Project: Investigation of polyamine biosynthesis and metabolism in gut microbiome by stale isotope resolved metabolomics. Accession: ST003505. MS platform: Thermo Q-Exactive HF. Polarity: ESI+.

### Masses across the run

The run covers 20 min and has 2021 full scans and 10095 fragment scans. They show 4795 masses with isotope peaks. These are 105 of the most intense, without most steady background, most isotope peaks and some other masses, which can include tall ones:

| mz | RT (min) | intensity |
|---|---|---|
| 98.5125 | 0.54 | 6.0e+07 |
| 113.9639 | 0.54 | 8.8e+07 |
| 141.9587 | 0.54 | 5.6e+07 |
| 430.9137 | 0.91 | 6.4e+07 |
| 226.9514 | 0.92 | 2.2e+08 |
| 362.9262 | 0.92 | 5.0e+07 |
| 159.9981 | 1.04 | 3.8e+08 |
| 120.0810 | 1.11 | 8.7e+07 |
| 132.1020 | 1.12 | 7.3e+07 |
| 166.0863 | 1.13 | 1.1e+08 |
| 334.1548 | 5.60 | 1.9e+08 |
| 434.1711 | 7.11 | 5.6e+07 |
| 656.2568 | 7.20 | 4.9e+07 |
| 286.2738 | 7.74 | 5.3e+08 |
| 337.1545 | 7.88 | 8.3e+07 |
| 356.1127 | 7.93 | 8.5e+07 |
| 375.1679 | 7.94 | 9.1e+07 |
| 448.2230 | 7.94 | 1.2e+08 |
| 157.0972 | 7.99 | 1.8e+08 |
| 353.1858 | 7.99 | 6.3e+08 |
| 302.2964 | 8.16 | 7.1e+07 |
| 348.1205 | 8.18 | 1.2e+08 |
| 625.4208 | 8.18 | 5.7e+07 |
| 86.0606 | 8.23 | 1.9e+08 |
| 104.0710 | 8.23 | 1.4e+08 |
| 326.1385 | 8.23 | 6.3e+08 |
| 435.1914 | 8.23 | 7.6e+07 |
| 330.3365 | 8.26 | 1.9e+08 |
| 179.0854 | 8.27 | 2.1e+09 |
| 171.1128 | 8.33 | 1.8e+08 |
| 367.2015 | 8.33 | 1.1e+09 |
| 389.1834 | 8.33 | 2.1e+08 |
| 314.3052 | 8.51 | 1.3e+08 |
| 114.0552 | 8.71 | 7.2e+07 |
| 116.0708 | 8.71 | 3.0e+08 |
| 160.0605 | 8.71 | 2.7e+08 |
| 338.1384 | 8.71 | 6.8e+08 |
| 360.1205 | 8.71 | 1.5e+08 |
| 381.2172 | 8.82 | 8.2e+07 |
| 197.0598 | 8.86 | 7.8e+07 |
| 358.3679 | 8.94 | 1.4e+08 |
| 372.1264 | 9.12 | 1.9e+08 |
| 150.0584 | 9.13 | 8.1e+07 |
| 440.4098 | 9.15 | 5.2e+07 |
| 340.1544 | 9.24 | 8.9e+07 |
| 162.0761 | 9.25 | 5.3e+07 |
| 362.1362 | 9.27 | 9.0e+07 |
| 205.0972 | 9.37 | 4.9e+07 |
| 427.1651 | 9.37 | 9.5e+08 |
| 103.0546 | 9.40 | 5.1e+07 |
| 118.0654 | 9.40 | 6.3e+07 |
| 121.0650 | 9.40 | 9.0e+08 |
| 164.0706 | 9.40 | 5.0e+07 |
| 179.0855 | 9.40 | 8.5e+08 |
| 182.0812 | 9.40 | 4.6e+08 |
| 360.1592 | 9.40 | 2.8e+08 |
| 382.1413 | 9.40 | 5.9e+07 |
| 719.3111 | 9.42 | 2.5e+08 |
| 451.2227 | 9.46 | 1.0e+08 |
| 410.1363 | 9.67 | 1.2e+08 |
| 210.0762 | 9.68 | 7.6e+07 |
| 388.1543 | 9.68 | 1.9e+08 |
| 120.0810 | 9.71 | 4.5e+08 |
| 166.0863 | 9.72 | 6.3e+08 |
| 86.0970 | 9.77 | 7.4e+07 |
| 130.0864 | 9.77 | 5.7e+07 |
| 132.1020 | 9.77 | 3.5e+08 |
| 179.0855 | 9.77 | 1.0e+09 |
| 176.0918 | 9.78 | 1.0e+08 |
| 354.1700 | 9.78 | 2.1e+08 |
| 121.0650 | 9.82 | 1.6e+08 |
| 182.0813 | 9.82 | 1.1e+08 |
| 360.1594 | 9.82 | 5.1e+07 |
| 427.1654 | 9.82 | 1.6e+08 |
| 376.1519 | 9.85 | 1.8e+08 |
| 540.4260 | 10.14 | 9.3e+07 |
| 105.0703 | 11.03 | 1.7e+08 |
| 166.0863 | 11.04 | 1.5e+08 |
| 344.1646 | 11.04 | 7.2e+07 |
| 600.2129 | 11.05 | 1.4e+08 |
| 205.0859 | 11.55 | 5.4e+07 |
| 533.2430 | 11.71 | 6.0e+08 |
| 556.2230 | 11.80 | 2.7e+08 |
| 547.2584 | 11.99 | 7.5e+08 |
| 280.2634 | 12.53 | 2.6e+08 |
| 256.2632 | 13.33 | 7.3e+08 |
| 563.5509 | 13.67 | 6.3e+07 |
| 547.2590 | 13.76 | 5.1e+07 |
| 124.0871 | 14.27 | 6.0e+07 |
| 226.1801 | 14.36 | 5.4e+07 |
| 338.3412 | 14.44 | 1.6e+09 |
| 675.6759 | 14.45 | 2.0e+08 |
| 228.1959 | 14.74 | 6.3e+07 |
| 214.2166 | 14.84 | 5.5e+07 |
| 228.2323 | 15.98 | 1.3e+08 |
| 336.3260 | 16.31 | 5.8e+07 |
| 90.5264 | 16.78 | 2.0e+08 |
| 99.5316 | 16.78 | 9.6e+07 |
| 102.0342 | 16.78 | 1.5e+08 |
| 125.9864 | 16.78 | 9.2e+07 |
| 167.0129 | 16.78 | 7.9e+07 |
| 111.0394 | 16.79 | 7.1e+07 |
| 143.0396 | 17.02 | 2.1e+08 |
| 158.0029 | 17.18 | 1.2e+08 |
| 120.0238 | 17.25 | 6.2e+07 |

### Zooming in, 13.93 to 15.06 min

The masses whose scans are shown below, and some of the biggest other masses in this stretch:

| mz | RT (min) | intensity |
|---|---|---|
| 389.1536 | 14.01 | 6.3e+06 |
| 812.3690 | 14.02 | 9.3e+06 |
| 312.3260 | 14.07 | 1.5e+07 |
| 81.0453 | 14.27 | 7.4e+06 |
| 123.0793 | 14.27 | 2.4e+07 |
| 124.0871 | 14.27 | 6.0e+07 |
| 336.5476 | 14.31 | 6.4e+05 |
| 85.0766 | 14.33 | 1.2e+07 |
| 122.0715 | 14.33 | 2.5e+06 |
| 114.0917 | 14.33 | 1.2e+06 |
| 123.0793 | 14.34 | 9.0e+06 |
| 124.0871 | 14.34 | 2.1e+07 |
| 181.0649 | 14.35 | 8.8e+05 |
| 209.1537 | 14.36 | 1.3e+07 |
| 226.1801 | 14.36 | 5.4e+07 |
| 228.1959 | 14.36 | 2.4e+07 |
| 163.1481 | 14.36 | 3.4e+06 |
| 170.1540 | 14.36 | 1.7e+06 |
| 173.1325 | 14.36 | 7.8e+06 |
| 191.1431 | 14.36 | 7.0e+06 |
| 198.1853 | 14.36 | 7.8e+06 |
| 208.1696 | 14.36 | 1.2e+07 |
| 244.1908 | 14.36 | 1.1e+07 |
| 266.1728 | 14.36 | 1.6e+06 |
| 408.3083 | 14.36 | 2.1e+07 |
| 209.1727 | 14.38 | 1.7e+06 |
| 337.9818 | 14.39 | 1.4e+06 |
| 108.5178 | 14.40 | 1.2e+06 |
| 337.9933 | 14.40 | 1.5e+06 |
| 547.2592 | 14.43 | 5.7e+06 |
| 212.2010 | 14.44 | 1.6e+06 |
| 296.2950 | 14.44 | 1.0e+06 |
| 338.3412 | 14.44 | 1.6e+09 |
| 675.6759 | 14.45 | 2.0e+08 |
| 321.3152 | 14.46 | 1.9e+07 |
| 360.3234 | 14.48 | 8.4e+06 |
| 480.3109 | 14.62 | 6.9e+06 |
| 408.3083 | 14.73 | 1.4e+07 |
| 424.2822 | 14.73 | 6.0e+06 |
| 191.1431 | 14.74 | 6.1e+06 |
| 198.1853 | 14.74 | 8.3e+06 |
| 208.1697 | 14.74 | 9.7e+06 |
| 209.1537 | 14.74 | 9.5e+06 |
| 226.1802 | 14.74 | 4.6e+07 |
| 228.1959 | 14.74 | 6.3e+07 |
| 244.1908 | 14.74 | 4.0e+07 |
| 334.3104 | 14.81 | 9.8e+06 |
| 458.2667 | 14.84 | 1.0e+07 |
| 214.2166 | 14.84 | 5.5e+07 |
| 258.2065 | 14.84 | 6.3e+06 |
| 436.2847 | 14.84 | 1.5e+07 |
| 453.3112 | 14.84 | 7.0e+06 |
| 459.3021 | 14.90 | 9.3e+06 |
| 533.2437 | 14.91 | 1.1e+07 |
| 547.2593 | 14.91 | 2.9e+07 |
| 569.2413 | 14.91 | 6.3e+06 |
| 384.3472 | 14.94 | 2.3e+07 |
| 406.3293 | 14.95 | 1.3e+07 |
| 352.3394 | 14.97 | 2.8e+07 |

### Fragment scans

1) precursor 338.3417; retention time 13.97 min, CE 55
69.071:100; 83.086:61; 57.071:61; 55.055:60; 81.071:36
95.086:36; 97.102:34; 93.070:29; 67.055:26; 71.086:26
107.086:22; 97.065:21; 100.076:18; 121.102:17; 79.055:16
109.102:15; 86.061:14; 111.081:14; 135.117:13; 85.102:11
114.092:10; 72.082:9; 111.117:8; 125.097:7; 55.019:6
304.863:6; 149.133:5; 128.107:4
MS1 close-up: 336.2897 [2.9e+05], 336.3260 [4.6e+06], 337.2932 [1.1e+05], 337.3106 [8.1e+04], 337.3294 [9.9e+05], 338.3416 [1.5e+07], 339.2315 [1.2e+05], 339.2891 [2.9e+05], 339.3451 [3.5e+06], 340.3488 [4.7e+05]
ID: Ion C22H44NO+, likely [M+H]+ of C22H43NO; structure open. Confidence 0.97. Likely class: Fatty Acyls.
Peak formulas, by exact mass:
  149.133 C11H17+
  135.117 C10H15+
  128.107 C7H14NO+
  125.097 C8H13O+
  121.102 C9H13+
  114.092 C6H12NO+
  111.117 C8H15+
  111.081 C7H11O+
  109.102 C8H13+
  107.086 C8H11+
  100.076 C5H10NO+
  97.102 C7H13+
  97.065 C6H9O+
  95.086 C7H11+
  93.070 C7H9+
  86.061 C4H8NO+
  85.102 C6H13+
  83.086 C6H11+
  81.071 C6H9+
  79.055 C6H7+
  72.082 C4H10N+
  71.086 C5H11+
  69.071 C5H9+
  67.055 C5H7+
  57.071 C4H9+
  55.055 C4H7+
  55.019 C3H3O+

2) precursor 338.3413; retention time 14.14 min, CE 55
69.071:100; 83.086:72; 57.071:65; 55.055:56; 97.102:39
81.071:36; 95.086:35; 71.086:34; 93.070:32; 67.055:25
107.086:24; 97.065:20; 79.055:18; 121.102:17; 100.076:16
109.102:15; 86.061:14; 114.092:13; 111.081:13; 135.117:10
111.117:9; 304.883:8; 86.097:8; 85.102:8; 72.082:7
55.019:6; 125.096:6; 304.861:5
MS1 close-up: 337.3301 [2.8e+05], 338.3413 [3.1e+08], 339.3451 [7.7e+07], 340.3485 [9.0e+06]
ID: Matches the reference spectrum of FA 22:1 amide: C22H43NO, ion [M+H]+. The chain is known only by its carbons and double bonds. (fatty acid amide).
Peak formulas, by exact mass:
  135.117 C10H15+
  125.096 C8H13O+
  121.102 C9H13+
  114.092 C6H12NO+
  111.117 C8H15+
  111.081 C7H11O+
  109.102 C8H13+
  107.086 C8H11+
  100.076 C5H10NO+
  97.102 C7H13+
  97.065 C6H9O+
  95.086 C7H11+
  93.070 C7H9+
  86.061 C4H8NO+
  85.102 C6H13+
  83.086 C6H11+
  81.071 C6H9+
  71.086 C5H11+
  69.071 C5H9+
  67.055 C5H7+
  57.071 C4H9+
  55.055 C4H7+

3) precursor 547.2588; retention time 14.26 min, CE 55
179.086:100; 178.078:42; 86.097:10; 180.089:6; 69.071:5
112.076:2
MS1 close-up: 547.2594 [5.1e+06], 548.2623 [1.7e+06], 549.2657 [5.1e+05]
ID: Best ion formula, uncertain: C35H35N2O4+. Confidence 0.87.
Peak formulas, by exact mass:
  179.086 C14H11+
  178.078 C14H10+•
  86.097 C5H12N+
  69.071 C5H9+

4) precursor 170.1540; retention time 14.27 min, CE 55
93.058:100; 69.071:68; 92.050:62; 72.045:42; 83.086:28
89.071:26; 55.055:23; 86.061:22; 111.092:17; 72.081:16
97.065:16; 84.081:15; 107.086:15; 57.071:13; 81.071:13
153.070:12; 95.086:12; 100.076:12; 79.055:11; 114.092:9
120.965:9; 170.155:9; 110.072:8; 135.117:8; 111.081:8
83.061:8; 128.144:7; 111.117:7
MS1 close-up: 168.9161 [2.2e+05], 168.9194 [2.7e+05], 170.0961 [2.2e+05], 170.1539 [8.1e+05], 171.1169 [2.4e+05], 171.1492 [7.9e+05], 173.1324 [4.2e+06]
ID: Ion C10H20NO+, likely [M+H]+ of C10H19NO; structure open. Confidence 0.77.
Peak formulas, by exact mass:
  170.155 C10H20NO+ (precursor)
  135.117 C10H15+ loss of H2O + NH3
  128.144 C8H18N+ loss of C2H2O
  114.092 C6H12NO+ loss of C4H8
  111.117 C8H15+ loss of C2H5NO
  111.081 C7H11O+ loss of C3H9N
  107.086 C8H11+
  100.076 C5H10NO+ loss of C5H10
  97.065 C6H9O+ loss of C4H11N
  95.086 C7H11+ loss of C3H9NO
  86.061 C4H8NO+ loss of C6H12
  84.081 C5H10N+ loss of C5H10O
  83.086 C6H11+ loss of C4H9NO
  81.071 C6H9+ loss of C4H11NO
  79.055 C6H7+
  72.081 C4H10N+ loss of C6H10O
  72.045 C3H6NO+ loss of C7H14
  69.071 C5H9+ loss of C5H11NO
  57.071 C4H9+ loss of C6H11NO
  55.055 C4H7+ loss of C6H13NO

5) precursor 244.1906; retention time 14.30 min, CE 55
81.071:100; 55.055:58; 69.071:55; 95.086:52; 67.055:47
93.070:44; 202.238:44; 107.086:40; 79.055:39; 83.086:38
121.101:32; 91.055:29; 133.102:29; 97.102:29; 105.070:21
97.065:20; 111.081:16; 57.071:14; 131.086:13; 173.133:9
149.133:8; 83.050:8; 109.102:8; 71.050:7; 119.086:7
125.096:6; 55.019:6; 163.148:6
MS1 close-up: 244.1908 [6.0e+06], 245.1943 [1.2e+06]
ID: Composition C13H26NO3+; not identified further. Confidence 1.00.
Peak formulas, by exact mass:
  173.133 C13H17+
  163.148 C12H19+
  149.133 C11H17+
  133.102 C10H13+
  131.086 C10H11+
  125.096 C8H13O+ loss of C5H13NO2
  121.101 C9H13+
  119.086 C9H11+
  111.081 C7H11O+ loss of C6H15NO2
  109.102 C8H13+ loss of C5H13NO3
  107.086 C8H11+
  105.070 C8H9+
  97.102 C7H13+ loss of C6H13NO3
  97.065 C6H9O+ loss of C7H17NO2
  95.086 C7H11+ loss of C6H15NO3
  93.070 C7H9+
  91.055 C7H7+
  83.086 C6H11+ loss of C7H15NO3
  83.050 C5H7O+ loss of C8H19NO2
  81.071 C6H9+ loss of C7H17NO3
  79.055 C6H7+
  71.050 C4H7O+ loss of C9H19NO2
  69.071 C5H9+ loss of C8H17NO3
  67.055 C5H7+ loss of C8H19NO3
  57.071 C4H9+ loss of C9H17NO3
  55.055 C4H7+ loss of C9H19NO3
  55.019 C3H3O+ loss of C10H23NO2

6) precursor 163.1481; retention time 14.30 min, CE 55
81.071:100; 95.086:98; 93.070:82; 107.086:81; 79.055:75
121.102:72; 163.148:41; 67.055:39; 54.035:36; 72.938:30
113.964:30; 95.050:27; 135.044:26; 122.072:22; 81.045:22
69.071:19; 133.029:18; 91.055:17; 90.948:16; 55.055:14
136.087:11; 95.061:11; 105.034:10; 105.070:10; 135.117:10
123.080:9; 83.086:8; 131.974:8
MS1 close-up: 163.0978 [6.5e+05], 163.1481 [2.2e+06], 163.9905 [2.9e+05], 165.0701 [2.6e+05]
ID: Composition C12H19+; not identified further. May be an in-source fragment. Confidence 1.00.
Peak formulas, by exact mass:
  163.148 C12H19+ (precursor)
  135.117 C10H15+ loss of C2H4
  121.102 C9H13+ loss of C3H6
  107.086 C8H11+ loss of C4H8
  105.070 C8H9+ loss of C4H10
  95.086 C7H11+ loss of C5H8
  93.070 C7H9+ loss of C5H10
  91.055 C7H7+ loss of C5H12
  83.086 C6H11+ loss of C6H8
  81.071 C6H9+ loss of C6H10
  79.055 C6H7+ loss of C6H12
  69.071 C5H9+ loss of C7H10
  67.055 C5H7+ loss of C7H12
  55.055 C4H7+ loss of C8H12

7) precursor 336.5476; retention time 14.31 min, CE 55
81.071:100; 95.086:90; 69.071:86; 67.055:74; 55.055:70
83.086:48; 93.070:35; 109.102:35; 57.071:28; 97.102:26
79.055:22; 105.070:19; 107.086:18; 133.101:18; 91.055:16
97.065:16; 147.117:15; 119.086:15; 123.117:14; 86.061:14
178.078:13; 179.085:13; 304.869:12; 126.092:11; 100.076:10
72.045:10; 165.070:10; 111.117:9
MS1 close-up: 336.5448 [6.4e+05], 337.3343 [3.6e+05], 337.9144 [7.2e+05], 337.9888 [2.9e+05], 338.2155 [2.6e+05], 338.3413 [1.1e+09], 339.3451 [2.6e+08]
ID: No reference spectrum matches. No confident formula. Small ions: 133.101 C10H13+, 126.092 C7H12NO+, 123.117 C9H15+, 119.086 C9H11+, 111.117 C8H15+, 109.102 C8H13+, 107.086 C8H11+, 105.070 C8H9+, 100.076 C5H10NO+, 97.102 C7H13+, 97.065 C6H9O+, 95.086 C7H11+, 93.070 C7H9+, 91.055 C7H7+, 86.061 C4H8NO+, 83.086 C6H11+, 81.071 C6H9+, 79.055 C6H7+, 72.045 C3H6NO+.

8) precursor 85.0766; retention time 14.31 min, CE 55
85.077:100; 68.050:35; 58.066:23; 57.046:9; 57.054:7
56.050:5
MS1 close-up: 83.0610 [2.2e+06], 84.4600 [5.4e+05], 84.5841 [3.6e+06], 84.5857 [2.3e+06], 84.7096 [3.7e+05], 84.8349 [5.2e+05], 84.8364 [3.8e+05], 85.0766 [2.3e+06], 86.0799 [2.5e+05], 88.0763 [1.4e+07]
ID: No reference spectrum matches. No confident formula. Precursor loses NH3 to 68.050, HCN to 58.066. Small ions: 68.050 C4H6N+. The spectrum may be mixed.

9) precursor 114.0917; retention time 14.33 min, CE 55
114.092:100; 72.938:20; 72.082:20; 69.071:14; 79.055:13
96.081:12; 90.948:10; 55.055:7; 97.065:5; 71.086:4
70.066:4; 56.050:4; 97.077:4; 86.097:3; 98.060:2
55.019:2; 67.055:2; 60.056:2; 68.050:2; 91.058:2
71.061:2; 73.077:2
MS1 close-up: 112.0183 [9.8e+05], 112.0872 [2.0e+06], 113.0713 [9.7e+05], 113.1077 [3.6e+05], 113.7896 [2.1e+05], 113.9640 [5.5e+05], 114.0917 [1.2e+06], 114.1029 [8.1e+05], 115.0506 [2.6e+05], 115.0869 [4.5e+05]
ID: Ion C6H12NO+, likely [M+H]+ of C6H11NO; structure open. Confidence 0.73. The spectrum may be mixed.
Possible structures for C6H11NO [M+H]+ (probability):
  0.18 Caprolactam, OC1=NCCCCC1
  0.06 3-iminohexan-2-one, CCCC(=N)C(C)=O
  0.76 not listed
Peak formulas, by exact mass:
  114.092 C6H12NO+ (precursor)
  98.060 C5H8NO+ loss of CH4
  97.065 C6H9O+ loss of NH3
  96.081 C6H10N+ loss of H2O
  86.097 C5H12N+ loss of CO
  79.055 C6H7+ loss of H2O + NH3
  72.082 C4H10N+ loss of C2H2O
  71.086 C5H11+ loss of HNCO
  70.066 C4H8N+ loss of C2H4O
  69.071 C5H9+ loss of CH3NO
  68.050 C4H6N+ loss of C2H6O
  67.055 C5H7+ loss of CH5NO
  56.050 C3H6N+ loss of C3H6O
  55.055 C4H7+ loss of C2H5NO
  55.019 C3H3O+ loss of C3H9N

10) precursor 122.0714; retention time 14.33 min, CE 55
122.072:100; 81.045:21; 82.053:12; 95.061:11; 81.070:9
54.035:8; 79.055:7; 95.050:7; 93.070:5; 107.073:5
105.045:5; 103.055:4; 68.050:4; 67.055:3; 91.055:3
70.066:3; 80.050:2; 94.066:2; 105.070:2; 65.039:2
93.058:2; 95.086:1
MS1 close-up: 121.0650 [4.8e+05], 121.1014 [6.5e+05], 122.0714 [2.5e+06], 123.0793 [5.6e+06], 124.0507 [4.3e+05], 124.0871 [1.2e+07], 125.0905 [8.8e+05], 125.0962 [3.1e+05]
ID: Composition C6H8N3+; not identified further. Confidence 1.00. Likely class: Azoles.
Peak formulas, by exact mass:
  122.072 C6H8N3+ (precursor)
  105.045 C6H5N2+ loss of NH3
  95.061 C5H7N2+ loss of HCN
  81.045 C4H5N2+ loss of C2H3N
  80.050 C5H6N+ loss of CH2N2
  68.050 C4H6N+ loss of C2H2N2
  67.055 C5H7+ loss of CHN3
  65.039 C5H5+ loss of CH3N3
  54.035 C3H4N+ loss of C3H4N2

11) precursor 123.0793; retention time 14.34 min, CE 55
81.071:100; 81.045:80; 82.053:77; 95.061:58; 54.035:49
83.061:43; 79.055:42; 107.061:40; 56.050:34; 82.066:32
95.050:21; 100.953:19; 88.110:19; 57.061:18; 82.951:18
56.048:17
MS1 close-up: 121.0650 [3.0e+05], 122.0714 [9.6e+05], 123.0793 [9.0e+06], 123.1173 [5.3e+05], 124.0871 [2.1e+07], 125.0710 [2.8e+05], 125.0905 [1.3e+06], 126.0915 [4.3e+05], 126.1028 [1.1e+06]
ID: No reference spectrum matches. No confident formula. Small ions: 107.061 C6H7N2+, 95.061 C5H7N2+, 95.050 C6H7O+, 83.061 C4H7N2+, 82.066 C5H8N+, 81.071 C6H9+, 81.045 C4H5N2+, 79.055 C6H7+.

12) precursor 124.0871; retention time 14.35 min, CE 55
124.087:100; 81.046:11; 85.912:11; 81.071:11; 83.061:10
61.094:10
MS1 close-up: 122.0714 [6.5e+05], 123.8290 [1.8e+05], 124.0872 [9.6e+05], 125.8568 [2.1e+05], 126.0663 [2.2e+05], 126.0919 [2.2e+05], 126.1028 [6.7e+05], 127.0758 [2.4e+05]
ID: Composition C6H10N3+; not identified further.

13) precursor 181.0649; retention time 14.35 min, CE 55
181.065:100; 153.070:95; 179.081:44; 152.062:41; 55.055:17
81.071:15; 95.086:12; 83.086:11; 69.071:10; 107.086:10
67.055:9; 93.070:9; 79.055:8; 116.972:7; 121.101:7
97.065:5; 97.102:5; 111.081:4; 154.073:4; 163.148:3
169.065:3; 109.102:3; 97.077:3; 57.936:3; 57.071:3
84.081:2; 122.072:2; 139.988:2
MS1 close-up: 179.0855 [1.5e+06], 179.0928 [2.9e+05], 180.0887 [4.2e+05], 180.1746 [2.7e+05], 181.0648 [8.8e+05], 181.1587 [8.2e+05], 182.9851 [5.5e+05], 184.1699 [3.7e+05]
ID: Best ion formula, uncertain: C13H9O+. This spectrum alone may not be enough to confirm it. Confidence 0.81.
Possible structures (probability):
  0.20 Fluorenone, O=C1c2ccccc2-c2ccccc21 as [M+H]+
  0.03 2-phenylbenzoic acid, O=C(O)c1ccccc1-c1ccccc1 as [M+H-H2O]+
  0.77 not listed
Peak formulas, by exact mass:
  181.065 C13H9O+ (precursor)
  153.070 C12H9+ loss of CO
  152.062 C12H8+•

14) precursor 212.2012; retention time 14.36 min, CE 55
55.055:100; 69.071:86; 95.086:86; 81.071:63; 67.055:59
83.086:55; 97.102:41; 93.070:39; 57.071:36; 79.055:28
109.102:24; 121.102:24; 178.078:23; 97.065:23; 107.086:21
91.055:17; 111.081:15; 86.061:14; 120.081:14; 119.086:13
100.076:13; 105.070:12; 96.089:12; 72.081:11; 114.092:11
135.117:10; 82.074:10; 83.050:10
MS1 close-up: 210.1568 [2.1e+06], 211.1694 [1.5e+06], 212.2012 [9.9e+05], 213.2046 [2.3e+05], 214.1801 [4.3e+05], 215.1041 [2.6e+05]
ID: Composition C13H26NO+; not identified further. Confidence 1.00.
Peak formulas, by exact mass:
  135.117 C10H15+
  114.092 C6H12NO+ loss of C7H14
  111.081 C7H11O+ loss of C6H15N
  109.102 C8H13+ loss of C5H13NO
  107.086 C8H11+
  105.070 C8H9+
  100.076 C5H10NO+ loss of C8H16
  97.102 C7H13+ loss of C6H13NO
  97.065 C6H9O+ loss of C7H17N
  95.086 C7H11+ loss of C6H15NO
  93.070 C7H9+
  91.055 C7H7+
  86.061 C4H8NO+ loss of C9H18
  83.086 C6H11+ loss of C7H15NO
  83.050 C5H7O+ loss of C8H19N
  81.071 C6H9+ loss of C7H17NO
  79.055 C6H7+
  72.081 C4H10N+ loss of C9H16O
  69.071 C5H9+ loss of C8H17NO
  67.055 C5H7+ loss of C8H19NO
  57.071 C4H9+ loss of C9H17NO
  55.055 C4H7+ loss of C9H19NO

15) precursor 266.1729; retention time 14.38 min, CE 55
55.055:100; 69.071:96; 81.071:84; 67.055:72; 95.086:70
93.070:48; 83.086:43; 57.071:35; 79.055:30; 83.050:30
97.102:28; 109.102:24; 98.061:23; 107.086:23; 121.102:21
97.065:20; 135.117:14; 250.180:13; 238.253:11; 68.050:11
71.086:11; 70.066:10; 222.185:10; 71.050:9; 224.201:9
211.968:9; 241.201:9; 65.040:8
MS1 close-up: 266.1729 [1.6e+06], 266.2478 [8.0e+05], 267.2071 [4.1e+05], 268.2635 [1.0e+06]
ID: Elutes with scan 5, and the two masses fit one molecule, C13H25NO3, as [M+H]+ there and [M+Na]+ here. The ion is then C13H25NNaO3+.
Peak formulas, by exact mass:
  135.117 C10H15+
  121.102 C9H13+
  109.102 C8H13+ loss of C5H12NNaO3
  107.086 C8H11+
  98.061 C5H8NO+ loss of C8H17NaO2
  97.102 C7H13+ loss of C6H12NNaO3
  97.065 C6H9O+ loss of C7H16NNaO2
  95.086 C7H11+ loss of C6H14NNaO3
  93.070 C7H9+
  83.086 C6H11+ loss of C7H14NNaO3
  83.050 C5H7O+ loss of C8H18NNaO2
  81.071 C6H9+ loss of C7H16NNaO3
  79.055 C6H7+
  71.086 C5H11+ loss of C8H14NNaO3
  71.050 C4H7O+ loss of C9H18NNaO2
  70.066 C4H8N+ loss of C9H17NaO3
  69.071 C5H9+ loss of C8H16NNaO3
  68.050 C4H6N+ loss of C9H19NaO3
  67.055 C5H7+ loss of C8H18NNaO3
  65.040 C5H5+
  57.071 C4H9+
  55.055 C4H7+

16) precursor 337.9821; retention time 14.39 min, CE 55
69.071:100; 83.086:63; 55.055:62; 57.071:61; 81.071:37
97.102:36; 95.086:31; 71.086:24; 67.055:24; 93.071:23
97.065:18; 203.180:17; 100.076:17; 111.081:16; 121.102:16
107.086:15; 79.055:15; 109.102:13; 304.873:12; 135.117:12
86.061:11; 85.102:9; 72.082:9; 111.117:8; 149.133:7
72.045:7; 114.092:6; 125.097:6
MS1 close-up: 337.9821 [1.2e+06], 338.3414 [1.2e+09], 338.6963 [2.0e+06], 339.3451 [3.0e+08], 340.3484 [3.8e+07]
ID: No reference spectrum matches. No confident formula. Small ions: 135.117 C10H15+, 125.097 C8H13O+, 121.102 C9H13+, 114.092 C6H12NO+, 111.117 C8H15+, 111.081 C7H11O+, 109.102 C8H13+, 107.086 C8H11+, 100.076 C5H10NO+, 97.102 C7H13+, 97.065 C6H9O+, 95.086 C7H11+, 93.071 C7H9+, 86.061 C4H8NO+, 85.102 C6H13+, 83.086 C6H11+, 81.071 C6H9+, 79.055 C6H7+, 71.086 C5H11+, 69.071 C5H9+, 67.055 C5H7+. The spectrum may be mixed.

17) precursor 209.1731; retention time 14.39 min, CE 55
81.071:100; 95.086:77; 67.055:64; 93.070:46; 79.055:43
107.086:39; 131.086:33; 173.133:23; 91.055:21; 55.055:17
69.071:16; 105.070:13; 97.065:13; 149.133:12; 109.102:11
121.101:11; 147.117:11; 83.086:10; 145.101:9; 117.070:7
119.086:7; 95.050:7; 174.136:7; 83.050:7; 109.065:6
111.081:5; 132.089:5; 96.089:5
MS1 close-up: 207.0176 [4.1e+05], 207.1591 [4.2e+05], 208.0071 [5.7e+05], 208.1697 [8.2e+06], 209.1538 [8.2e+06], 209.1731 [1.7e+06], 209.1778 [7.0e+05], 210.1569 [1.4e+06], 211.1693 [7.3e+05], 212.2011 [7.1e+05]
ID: Composition C13H22NO+; not identified further. The selected precursor is its M+1 isotope peak. Confidence 0.95. The spectrum may be mixed.

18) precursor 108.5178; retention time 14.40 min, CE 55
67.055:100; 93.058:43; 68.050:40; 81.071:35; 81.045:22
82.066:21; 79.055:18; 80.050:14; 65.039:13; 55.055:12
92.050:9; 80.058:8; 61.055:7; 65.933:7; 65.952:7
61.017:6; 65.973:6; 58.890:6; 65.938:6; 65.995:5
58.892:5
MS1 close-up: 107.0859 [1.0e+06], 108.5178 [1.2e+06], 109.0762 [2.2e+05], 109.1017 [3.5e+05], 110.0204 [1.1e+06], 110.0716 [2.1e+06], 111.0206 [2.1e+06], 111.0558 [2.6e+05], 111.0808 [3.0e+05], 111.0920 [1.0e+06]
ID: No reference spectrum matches. No confident formula.

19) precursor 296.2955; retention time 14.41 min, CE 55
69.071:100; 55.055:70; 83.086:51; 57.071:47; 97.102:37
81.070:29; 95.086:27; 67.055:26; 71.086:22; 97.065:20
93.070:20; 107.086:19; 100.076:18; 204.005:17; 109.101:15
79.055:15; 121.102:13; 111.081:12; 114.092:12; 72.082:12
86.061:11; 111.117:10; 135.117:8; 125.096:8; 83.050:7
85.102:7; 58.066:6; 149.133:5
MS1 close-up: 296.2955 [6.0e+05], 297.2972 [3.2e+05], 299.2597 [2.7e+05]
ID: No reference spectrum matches. No confident formula. Small ions: 125.096 C8H13O+, 114.092 C6H12NO+, 111.117 C8H15+, 111.081 C7H11O+, 109.101 C8H13+, 100.076 C5H10NO+, 97.102 C7H13+, 97.065 C6H9O+, 95.086 C7H11+, 93.070 C7H9+, 86.061 C4H8NO+, 85.102 C6H13+, 83.086 C6H11+, 83.050 C5H7O+, 81.070 C6H9+, 79.055 C6H7+, 72.082 C4H10N+, 71.086 C5H11+, 69.071 C5H9+, 67.055 C5H7+.

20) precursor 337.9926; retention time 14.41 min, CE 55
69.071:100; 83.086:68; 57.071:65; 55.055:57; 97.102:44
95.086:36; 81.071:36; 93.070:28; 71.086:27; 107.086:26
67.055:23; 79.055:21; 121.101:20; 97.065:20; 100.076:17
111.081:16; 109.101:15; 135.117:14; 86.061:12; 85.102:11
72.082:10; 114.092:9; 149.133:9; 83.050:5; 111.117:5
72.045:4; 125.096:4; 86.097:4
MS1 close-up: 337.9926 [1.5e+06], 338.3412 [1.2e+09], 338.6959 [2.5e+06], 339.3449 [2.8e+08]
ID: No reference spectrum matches. No confident formula. Small ions: 135.117 C10H15+, 121.101 C9H13+, 114.092 C6H12NO+, 111.081 C7H11O+, 109.101 C8H13+, 107.086 C8H11+, 100.076 C5H10NO+, 97.102 C7H13+, 97.065 C6H9O+, 95.086 C7H11+, 93.070 C7H9+, 86.061 C4H8NO+, 85.102 C6H13+, 83.086 C6H11+, 83.050 C5H7O+, 81.071 C6H9+, 79.055 C6H7+, 72.082 C4H10N+, 71.086 C5H11+, 69.071 C5H9+, 67.055 C5H7+. The spectrum may be mixed.

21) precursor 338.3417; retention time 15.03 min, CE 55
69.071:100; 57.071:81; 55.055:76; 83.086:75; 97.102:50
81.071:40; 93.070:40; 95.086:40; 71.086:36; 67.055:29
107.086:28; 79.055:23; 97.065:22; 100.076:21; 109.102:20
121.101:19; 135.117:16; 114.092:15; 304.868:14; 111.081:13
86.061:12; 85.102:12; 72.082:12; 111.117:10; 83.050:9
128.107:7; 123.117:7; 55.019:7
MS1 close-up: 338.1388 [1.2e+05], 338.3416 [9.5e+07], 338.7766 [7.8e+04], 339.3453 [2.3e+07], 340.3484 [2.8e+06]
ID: [M+H]+ of FA 22:1 amide, C22H43NO; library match, given at the level the spectrum supports. Compound class: fatty acid amide.
Peak formulas, by exact mass:
  135.117 C10H15+
  128.107 C7H14NO+
  123.117 C9H15+
  121.101 C9H13+
  114.092 C6H12NO+
  111.117 C8H15+
  111.081 C7H11O+
  109.102 C8H13+
  107.086 C8H11+
  100.076 C5H10NO+
  97.102 C7H13+
  97.065 C6H9O+
  95.086 C7H11+
  93.070 C7H9+
  86.061 C4H8NO+
  85.102 C6H13+
  83.086 C6H11+
  81.071 C6H9+
  71.086 C5H11+
  69.071 C5H9+
  67.055 C5H7+
  57.071 C4H9+
  55.055 C4H7+

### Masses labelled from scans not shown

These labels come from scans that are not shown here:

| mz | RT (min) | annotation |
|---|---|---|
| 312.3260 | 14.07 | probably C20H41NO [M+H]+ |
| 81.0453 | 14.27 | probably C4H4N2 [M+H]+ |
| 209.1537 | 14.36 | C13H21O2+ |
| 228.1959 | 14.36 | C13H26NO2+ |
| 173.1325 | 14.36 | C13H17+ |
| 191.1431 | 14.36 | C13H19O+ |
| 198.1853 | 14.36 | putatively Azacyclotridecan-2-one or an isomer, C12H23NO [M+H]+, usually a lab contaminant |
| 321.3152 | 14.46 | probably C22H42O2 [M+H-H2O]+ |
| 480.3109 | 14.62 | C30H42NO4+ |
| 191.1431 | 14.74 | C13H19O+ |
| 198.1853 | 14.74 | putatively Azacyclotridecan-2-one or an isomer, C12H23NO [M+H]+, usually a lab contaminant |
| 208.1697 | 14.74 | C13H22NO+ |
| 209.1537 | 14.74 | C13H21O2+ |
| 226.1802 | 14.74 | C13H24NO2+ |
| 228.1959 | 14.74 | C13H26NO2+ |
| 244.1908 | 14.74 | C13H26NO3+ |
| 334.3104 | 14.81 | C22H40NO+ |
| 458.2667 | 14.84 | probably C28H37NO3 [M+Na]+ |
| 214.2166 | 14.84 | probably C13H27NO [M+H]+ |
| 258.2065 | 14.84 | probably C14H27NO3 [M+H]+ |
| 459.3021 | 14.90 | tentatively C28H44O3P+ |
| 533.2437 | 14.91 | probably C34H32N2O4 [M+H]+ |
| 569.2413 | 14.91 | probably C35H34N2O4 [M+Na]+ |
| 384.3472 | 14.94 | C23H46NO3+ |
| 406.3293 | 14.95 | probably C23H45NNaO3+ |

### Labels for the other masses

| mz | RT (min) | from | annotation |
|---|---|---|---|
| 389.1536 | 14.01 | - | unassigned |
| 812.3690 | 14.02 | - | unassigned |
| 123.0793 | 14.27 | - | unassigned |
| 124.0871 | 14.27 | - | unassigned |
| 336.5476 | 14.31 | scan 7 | unassigned |
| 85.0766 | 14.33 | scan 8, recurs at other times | unassigned (perhaps background, or a peak's tail) |
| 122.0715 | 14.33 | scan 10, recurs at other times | C6H8N3+ (perhaps background, or a peak's tail) |
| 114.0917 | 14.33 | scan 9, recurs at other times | probably C6H11NO [M+H]+ (the spectrum may be mixed) (perhaps background, or a peak's tail) |
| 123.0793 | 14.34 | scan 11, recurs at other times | unassigned (perhaps background, or a peak's tail) |
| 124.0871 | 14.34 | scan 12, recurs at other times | probably C6H10N3+ (perhaps background, or a peak's tail) |
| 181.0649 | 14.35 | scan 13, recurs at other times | tentatively C13H9O+ (perhaps background, or a peak's tail) |
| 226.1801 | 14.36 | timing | probably [M+H-H2O]+ of the molecule that gives 244.1908 (C13H25NO3) |
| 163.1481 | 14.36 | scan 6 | C12H19+ |
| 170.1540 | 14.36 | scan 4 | probably C10H19NO [M+H]+ |
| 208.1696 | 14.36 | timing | probably [M+H-2H2O]+ of the molecule that gives 244.1908 (C13H25NO3) |
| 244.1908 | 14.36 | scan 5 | C13H26NO3+, which with 266.1728, 226.1801 and 208.1696 fits [M+H]+ of C13H25NO3 |
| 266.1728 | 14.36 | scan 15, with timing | probably [M+Na]+ of the molecule that gives 244.1908 (C13H25NO3) |
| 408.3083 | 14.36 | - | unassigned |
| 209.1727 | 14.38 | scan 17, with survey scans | probably an isotope peak of 208.1696 |
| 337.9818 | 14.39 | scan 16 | unassigned |
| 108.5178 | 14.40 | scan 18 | unassigned |
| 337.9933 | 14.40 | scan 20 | unassigned |
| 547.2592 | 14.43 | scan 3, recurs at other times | tentatively C35H35N2O4+ (perhaps background, or a peak's tail) |
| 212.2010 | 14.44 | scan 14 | C13H26NO+ |
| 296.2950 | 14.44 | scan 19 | unassigned |
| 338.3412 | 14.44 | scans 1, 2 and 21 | putatively FA 22:1 amide, C22H43NO [M+H]+, usually a lab contaminant |
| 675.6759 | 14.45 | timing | probably [2M+H]+ of the molecule that gives 338.3412 (putatively FA 22:1 amide), usually a lab contaminant |
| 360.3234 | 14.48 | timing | probably [M+Na]+ of the molecule that gives 338.3412 (putatively FA 22:1 amide), usually a lab contaminant |
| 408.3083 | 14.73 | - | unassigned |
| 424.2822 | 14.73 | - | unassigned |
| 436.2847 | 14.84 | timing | probably [M+H]+ of the molecule that gives 458.2667 (C28H37NO3) |
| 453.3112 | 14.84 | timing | probably [M+NH4]+ of the molecule that gives 458.2667 (C28H37NO3) |
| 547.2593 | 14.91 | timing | probably [M+H]+ of the molecule that gives 569.2413 (C35H34N2O4) |
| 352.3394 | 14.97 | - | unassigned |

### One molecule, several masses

- At 14.36 min, 4 masses probably come from one molecule, C13H25NO3: 244.1908 [M+H]+, 266.1728 [M+Na]+, 226.1801 [M+H-H2O]+ and 208.1696 [M+H-2H2O]+.
- At 14.44 min, 3 masses probably come from one molecule, putatively FA 22:1 amide (C22H43NO), usually a lab contaminant: 338.3412 [M+H]+, 360.3234 [M+Na]+ and 675.6759 [2M+H]+.
- At 14.84 min, 3 masses probably come from one molecule, C28H37NO3: 458.2667 [M+Na]+, 436.2847 [M+H]+ and 453.3112 [M+NH4]+.
- At 14.91 min, 2 masses probably come from one molecule, C35H34N2O4: 569.2413 [M+Na]+ and 547.2593 [M+H]+.